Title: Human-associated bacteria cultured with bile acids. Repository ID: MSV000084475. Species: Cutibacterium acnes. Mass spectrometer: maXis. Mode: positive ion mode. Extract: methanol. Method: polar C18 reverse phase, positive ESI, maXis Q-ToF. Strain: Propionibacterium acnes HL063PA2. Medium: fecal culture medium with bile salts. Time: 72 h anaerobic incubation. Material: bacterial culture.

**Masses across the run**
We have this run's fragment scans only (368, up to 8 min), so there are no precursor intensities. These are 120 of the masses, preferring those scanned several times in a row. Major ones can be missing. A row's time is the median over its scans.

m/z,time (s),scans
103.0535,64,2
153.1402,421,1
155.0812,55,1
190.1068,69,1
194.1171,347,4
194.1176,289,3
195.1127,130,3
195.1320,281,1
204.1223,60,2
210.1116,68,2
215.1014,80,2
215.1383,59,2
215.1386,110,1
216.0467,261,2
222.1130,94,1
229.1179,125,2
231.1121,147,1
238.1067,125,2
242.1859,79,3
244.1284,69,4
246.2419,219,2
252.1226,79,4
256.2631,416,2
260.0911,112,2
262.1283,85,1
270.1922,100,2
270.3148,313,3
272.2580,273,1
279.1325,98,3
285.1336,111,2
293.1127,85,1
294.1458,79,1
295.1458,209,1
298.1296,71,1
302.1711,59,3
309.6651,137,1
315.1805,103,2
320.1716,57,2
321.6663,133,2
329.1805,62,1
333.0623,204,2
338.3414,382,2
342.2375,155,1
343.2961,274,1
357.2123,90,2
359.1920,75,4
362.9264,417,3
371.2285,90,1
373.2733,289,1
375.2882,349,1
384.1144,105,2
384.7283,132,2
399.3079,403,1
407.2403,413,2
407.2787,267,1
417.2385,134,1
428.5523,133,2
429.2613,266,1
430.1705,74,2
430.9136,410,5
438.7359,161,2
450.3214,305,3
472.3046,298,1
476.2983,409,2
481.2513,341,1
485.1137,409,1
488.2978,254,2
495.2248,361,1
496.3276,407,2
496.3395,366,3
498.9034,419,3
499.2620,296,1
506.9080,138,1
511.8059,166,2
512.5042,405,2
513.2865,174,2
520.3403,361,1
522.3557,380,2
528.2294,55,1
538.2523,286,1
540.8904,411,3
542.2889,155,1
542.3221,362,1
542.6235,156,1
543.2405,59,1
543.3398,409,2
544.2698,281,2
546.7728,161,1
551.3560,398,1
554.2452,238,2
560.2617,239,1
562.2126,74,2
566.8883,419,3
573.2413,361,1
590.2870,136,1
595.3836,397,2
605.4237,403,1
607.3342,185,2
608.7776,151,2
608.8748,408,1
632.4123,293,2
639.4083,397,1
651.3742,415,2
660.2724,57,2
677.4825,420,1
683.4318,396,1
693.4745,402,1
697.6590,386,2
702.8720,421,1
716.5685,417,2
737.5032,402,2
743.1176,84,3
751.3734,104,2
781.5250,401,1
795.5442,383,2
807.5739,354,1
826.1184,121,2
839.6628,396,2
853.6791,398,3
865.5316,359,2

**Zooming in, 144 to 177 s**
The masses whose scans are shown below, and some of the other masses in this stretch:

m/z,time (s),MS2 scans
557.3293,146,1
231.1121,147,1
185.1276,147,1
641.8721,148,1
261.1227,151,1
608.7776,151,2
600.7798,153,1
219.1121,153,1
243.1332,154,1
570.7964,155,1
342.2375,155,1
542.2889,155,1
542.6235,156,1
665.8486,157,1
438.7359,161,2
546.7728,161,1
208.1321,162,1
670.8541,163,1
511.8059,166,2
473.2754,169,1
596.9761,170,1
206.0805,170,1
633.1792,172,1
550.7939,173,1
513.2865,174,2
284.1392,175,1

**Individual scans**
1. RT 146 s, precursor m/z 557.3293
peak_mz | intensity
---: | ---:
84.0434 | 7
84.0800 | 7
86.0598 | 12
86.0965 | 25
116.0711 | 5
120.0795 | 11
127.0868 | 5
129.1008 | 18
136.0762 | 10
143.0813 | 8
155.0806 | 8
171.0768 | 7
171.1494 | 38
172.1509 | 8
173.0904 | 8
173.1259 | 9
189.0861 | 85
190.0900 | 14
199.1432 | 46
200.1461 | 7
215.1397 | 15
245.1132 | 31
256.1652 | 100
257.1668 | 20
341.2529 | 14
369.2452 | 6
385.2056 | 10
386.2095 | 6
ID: Ion C25H45N6O8+, likely [M+H]+ of C25H44N6O8; structure open.
Annotated peaks: 84.0434: C4H6NO+ | 84.0800: C5H10N+ | 86.0598: C4H8NO+ | 86.0965: C5H12N+ | 120.0795: C8H10N+ | 127.0868: C6H11N2O+ | 129.1008: C6H13N2O+ | 143.0813: C6H11N2O2+ | 155.0806: C7H11N2O2+ | 173.0904: C7H13N2O3+ | 189.0861: C7H13N2O4+ | 199.1432: C10H19N2O2+ | 215.1397: C13H17N3+• | 245.1132: C11H13N6O+ | 341.2529: C17H33N4O3+ | 369.2452: C17H37O8+ (C8H8N6 lost) | 385.2056: C17H29N4O6+ (C8H16N2O2 lost)

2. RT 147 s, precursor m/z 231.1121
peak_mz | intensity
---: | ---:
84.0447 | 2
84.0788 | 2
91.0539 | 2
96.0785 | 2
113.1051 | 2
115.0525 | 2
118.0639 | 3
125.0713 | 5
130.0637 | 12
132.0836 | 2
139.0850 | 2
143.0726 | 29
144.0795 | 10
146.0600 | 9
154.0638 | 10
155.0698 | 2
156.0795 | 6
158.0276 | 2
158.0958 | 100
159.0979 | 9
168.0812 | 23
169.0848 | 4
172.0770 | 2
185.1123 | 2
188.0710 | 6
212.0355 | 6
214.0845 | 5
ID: [M+H]+ of C13H14N2O2, probably Tetrahydroharman-3-carboxylic acid, CC1NC(C(=O)O)Cc2c1[nH]c1ccccc21.
Ranked candidates for C13H14N2O2 [M+H]+: Tetrahydroharman-3-carboxylic acid, CC1NC(C(=O)O)Cc2c1[nH]c1ccccc21, p=72% | CC1c2c([nH]c3ccccc23)CNC1C(=O)O, p=4% | not listed, p=24%
Annotated peaks: 130.0637: C9H8N+ indolylmethyl (quinolinium) | 143.0726: C10H9N+• | 144.0795: C10H10N+ (C3H5NO2 lost) | 146.0600: C9H8NO+ (C4H7NO lost) | 154.0638: C11H8N+ (C2H7NO2 lost) | 156.0795: C11H10N+ (C2H5NO2 lost) | 158.0958: C11H12N+ (C2H3NO2 lost) | 214.0845: C13H12NO2+ (NH3 lost)

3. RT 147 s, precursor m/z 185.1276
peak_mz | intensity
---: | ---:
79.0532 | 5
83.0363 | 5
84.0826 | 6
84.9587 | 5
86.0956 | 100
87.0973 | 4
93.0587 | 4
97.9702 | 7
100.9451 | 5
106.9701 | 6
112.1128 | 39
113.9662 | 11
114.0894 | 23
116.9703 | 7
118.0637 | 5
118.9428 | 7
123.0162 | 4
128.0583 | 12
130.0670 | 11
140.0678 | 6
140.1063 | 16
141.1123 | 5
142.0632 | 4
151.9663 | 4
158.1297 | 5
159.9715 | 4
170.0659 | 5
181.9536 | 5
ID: Ion formula C9H17N2O2+; adduct and structure open. A better scan would help confirm this.
Ranked candidates for C9H16N2O2 [M+H]+: 3-methyl-6-(2-methylpropyl)piperazine-2,5-dione, CC(C)CC1NC(=O)C(C)NC1=O, p=9% | 3-[(2S)-Butan-2-yl]-6-methylpiperazine-2,5-dione, CCC(C)C1NC(=O)C(C)NC1=O, p=3% | not listed, p=88%
Annotated peaks: 79.0532: C6H7+ (C3H10N2O2 lost) | 86.0956: C5H12N+ (C4H5NO2 lost) | 118.0637: C8H8N+ | 140.1063: C8H14NO+ (CH3NO lost)

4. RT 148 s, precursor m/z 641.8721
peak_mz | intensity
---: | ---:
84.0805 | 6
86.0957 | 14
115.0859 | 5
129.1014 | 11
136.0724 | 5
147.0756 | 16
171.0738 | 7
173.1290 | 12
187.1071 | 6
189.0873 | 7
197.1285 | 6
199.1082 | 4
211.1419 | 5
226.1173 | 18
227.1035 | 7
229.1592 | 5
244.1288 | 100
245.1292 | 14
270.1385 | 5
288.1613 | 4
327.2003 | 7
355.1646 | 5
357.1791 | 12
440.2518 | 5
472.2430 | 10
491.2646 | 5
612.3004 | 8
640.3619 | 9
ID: By mass alone: 147.0756 C5H11N2O3+, 129.1014 C6H13N2O+, 86.0957 C5H12N+, 84.0805 C5H10N+.

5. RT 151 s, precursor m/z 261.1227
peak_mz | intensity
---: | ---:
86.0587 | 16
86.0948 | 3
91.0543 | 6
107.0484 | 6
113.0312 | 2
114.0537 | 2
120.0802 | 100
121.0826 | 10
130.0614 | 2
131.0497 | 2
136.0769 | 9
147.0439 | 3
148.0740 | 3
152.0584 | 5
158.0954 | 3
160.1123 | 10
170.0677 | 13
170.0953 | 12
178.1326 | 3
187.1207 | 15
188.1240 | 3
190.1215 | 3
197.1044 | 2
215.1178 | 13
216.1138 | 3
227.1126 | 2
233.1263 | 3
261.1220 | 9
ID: [M+H]+ of C14H16N2O3; probably cyclo(-L-Phe-D-6-Hyp), O=C1C(Cc2ccccc2)N=C(O)C2(O)CCCN12 or a near isomer.
Annotated peaks: 86.0587: C4H8NO+ (C10H9NO2 lost) | 91.0543: C7H7+ (C7H10N2O3 lost) | 107.0484: C7H7O+ (C7H10N2O2 lost) | 120.0802: C8H10N+ (C6H7NO3 lost) | 170.0677: C7H10N2O3+• | 170.0953: C12H12N+ (C2H5NO3 lost) | 261.1220: precursor

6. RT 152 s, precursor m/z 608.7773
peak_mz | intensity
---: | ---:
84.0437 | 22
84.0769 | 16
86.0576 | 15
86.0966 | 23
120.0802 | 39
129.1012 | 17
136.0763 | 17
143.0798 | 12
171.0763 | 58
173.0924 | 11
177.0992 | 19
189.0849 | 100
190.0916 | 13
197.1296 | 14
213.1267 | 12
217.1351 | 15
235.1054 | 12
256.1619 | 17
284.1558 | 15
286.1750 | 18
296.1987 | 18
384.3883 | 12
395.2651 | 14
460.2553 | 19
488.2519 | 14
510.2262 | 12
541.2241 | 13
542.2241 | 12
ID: By mass alone: 129.1012 C6H13N2O+, 120.0802 C8H10N+, 84.0437 C4H6NO+.

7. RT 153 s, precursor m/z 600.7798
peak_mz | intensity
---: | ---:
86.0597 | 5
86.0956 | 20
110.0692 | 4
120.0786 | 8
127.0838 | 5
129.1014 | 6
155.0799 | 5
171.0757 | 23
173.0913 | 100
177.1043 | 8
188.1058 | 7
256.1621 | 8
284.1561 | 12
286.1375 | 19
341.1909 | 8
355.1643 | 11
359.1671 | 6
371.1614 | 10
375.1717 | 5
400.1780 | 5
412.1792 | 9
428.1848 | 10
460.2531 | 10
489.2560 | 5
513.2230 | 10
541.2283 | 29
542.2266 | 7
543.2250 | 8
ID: By mass alone: 173.0913 C7H13N2O3+, 171.0757 C7H11N2O3+, 129.1014 C6H13N2O+, 86.0956 C5H12N+.

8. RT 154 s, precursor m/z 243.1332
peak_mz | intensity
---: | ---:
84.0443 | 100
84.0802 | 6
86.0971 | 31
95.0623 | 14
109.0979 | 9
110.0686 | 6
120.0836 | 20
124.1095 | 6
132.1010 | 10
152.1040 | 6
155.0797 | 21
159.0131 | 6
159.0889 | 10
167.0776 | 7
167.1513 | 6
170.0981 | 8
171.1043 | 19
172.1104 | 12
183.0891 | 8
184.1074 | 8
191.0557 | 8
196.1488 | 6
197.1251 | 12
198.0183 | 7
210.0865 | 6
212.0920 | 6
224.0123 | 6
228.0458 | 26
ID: Tentative composition C11H19N2O4+.

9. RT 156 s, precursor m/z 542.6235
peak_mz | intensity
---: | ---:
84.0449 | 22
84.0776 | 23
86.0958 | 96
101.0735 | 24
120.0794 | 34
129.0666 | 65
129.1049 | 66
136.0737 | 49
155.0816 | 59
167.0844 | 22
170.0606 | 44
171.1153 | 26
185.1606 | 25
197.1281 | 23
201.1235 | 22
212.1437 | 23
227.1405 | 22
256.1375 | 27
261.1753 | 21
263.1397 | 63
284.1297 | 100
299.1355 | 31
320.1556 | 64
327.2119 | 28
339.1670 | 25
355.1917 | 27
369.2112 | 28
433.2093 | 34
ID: By mass alone: 171.1153 C13H15+, 86.0958 C5H12N+.

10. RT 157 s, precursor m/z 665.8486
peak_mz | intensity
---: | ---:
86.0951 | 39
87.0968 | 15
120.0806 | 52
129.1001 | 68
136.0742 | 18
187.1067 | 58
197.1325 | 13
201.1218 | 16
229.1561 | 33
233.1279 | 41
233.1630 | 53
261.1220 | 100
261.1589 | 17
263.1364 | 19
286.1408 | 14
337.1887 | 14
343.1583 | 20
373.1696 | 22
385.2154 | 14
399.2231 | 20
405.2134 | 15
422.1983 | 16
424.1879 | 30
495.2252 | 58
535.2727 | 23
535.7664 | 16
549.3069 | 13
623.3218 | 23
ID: By mass alone: 120.0806 C8H10N+.

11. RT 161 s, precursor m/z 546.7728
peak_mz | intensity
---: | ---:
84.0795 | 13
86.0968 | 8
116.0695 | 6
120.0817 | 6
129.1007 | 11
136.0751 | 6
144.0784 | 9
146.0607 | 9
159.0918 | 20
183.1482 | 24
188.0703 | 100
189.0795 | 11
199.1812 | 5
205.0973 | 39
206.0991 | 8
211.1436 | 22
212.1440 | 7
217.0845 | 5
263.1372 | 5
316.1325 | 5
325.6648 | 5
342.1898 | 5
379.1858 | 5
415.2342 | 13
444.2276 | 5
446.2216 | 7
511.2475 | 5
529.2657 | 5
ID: By mass alone: 136.0751 C8H10NO+, 116.0695 C5H10NO2+.

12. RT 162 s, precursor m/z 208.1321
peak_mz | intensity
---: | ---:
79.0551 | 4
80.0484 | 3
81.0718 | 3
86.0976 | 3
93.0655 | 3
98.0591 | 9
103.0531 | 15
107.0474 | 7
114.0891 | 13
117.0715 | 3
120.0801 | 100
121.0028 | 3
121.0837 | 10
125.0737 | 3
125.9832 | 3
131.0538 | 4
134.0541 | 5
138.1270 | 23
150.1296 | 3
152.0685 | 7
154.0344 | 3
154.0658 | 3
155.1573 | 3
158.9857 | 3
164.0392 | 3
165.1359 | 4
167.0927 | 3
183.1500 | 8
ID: Ion formula C12H18NO2+; adduct and structure open. A better scan would help confirm this.
Annotated peaks: 98.0591: C5H8NO+ (C7H10O lost) | 103.0531: C8H7+ (C4H11NO2 lost) | 120.0801: C8H10N+ (C4H8O2 lost) | 138.1270: C9H16N+ (C3H2O2 lost)

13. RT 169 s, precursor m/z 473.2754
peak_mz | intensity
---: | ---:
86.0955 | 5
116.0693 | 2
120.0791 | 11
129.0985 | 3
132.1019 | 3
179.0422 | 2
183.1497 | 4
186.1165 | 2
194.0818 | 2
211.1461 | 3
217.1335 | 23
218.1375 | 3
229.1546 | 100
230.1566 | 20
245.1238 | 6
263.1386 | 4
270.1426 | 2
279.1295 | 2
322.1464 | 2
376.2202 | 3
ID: Tentative composition C25H37N4O5+. A better scan would help confirm this.

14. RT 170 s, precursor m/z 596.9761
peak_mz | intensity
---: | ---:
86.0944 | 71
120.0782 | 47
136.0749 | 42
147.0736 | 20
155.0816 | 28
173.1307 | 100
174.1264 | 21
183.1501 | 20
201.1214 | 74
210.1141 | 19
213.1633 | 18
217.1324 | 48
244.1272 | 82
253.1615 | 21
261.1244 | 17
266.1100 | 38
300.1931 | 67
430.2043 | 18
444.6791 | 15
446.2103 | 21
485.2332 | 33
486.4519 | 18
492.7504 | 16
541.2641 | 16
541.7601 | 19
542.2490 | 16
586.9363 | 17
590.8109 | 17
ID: By mass alone: 174.1264 C12H16N+, 136.0749 C8H10NO+.

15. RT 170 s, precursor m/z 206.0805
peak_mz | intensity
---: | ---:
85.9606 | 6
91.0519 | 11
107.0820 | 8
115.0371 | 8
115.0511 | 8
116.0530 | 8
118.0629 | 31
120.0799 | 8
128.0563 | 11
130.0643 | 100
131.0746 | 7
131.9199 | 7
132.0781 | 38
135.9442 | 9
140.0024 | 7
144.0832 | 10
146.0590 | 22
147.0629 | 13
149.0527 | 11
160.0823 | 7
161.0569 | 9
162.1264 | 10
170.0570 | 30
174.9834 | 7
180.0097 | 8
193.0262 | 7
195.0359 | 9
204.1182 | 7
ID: Ion C11H12NO3+, likely [M+H]+ of C11H11NO3; structure open.

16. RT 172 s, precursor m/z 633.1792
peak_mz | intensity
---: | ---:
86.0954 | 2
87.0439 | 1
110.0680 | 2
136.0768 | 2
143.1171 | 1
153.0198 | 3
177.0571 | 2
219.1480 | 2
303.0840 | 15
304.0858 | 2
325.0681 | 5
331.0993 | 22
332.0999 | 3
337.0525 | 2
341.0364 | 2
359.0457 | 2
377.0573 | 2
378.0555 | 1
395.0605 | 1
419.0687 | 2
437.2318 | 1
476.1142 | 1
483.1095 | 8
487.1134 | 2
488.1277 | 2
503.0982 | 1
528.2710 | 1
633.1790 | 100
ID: [M+Na]+ of C28H34O15; probably Hesperidin, COc1ccc(C2CC(=O)c3c(O)cc(OC4OC(COC5OC(C)C(O)C(O)C5O)C(O)C(O)C4O)cc3O2)cc1O or a near isomer.
Ranked candidates for C28H34O15 [M+Na]+: Hesperidin, COc1ccc(C2CC(=O)c3c(O)cc(OC4OC(COC5OC(C)C(O)C(O)C5O)C(O)C(O)C4O)cc3O2)cc1O, p=30% | Neohesperidin, COc1ccc(C2CC(=O)c3c(O)cc(OC4OC(CO)C(O)C(O)C4OC4OC(C)C(O)C(O)C4O)cc3O2)cc1O, p=10% | COc1cc(C2CC(=O)c3c(O)cc(OC4OC(CO)C(O)C(O)C4OC4OC(C)C(O)C(O)C4O)cc3O2)ccc1O, p=4% | not listed, p=56%
Annotated peaks: 87.0439: C4H7O2+ | 303.0840: C16H15O6+ | 325.0681: C18H13O6+ | 337.0525: C15H13O9+ | 503.0982: C18H24NaO15+ (C10H10 lost) | 633.1790: precursor

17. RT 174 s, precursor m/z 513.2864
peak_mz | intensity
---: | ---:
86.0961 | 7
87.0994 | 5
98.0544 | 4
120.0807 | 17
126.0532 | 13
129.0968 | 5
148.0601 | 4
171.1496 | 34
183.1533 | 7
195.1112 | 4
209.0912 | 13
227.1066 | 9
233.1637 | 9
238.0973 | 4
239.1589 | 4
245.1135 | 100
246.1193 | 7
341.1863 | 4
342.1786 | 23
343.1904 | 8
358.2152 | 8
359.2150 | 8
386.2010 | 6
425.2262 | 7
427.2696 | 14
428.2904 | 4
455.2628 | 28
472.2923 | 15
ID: By mass alone: 120.0807 C8H10N+, 86.0961 C5H12N+.

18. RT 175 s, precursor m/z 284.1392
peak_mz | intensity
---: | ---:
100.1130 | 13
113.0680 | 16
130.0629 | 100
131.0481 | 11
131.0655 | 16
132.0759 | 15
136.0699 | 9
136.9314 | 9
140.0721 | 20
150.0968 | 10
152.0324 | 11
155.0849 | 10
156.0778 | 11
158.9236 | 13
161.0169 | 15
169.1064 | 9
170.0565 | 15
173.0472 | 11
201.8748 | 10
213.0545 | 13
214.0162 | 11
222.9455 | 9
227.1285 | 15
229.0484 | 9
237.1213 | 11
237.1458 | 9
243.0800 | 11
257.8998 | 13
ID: Tentative composition C16H18N3O2+. Much of the strong signal is not assigned to this ion.

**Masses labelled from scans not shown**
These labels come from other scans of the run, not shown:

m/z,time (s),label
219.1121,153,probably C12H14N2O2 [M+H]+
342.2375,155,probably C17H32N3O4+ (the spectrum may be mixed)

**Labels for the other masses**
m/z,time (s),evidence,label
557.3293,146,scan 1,probably C25H44N6O8 [M+H]+
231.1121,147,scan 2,"likely Tetrahydroharman-3-carboxylic acid, C13H14N2O2 [M+H]+"
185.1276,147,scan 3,probably C9H17N2O2+
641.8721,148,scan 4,unknown
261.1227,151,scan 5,"likely cyclo(-L-Phe-D-6-Hyp) or an isomer, C14H16N2O3 [M+H]+"
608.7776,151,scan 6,unknown
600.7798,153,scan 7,unknown
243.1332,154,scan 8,tentatively C11H19N2O4+
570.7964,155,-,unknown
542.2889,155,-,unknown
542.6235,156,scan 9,unknown
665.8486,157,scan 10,unknown
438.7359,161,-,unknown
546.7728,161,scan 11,unknown
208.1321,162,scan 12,probably C12H18NO2+
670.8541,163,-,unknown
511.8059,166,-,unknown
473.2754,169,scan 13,tentatively C25H37N4O5+
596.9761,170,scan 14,unknown
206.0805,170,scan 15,probably C11H11NO3 [M+H]+
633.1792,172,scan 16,"likely Hesperidin or an isomer, C28H34O15 [M+Na]+"
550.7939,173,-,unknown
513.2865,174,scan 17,unknown
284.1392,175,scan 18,tentatively C16H18N3O2+ (the spectrum may be mixed)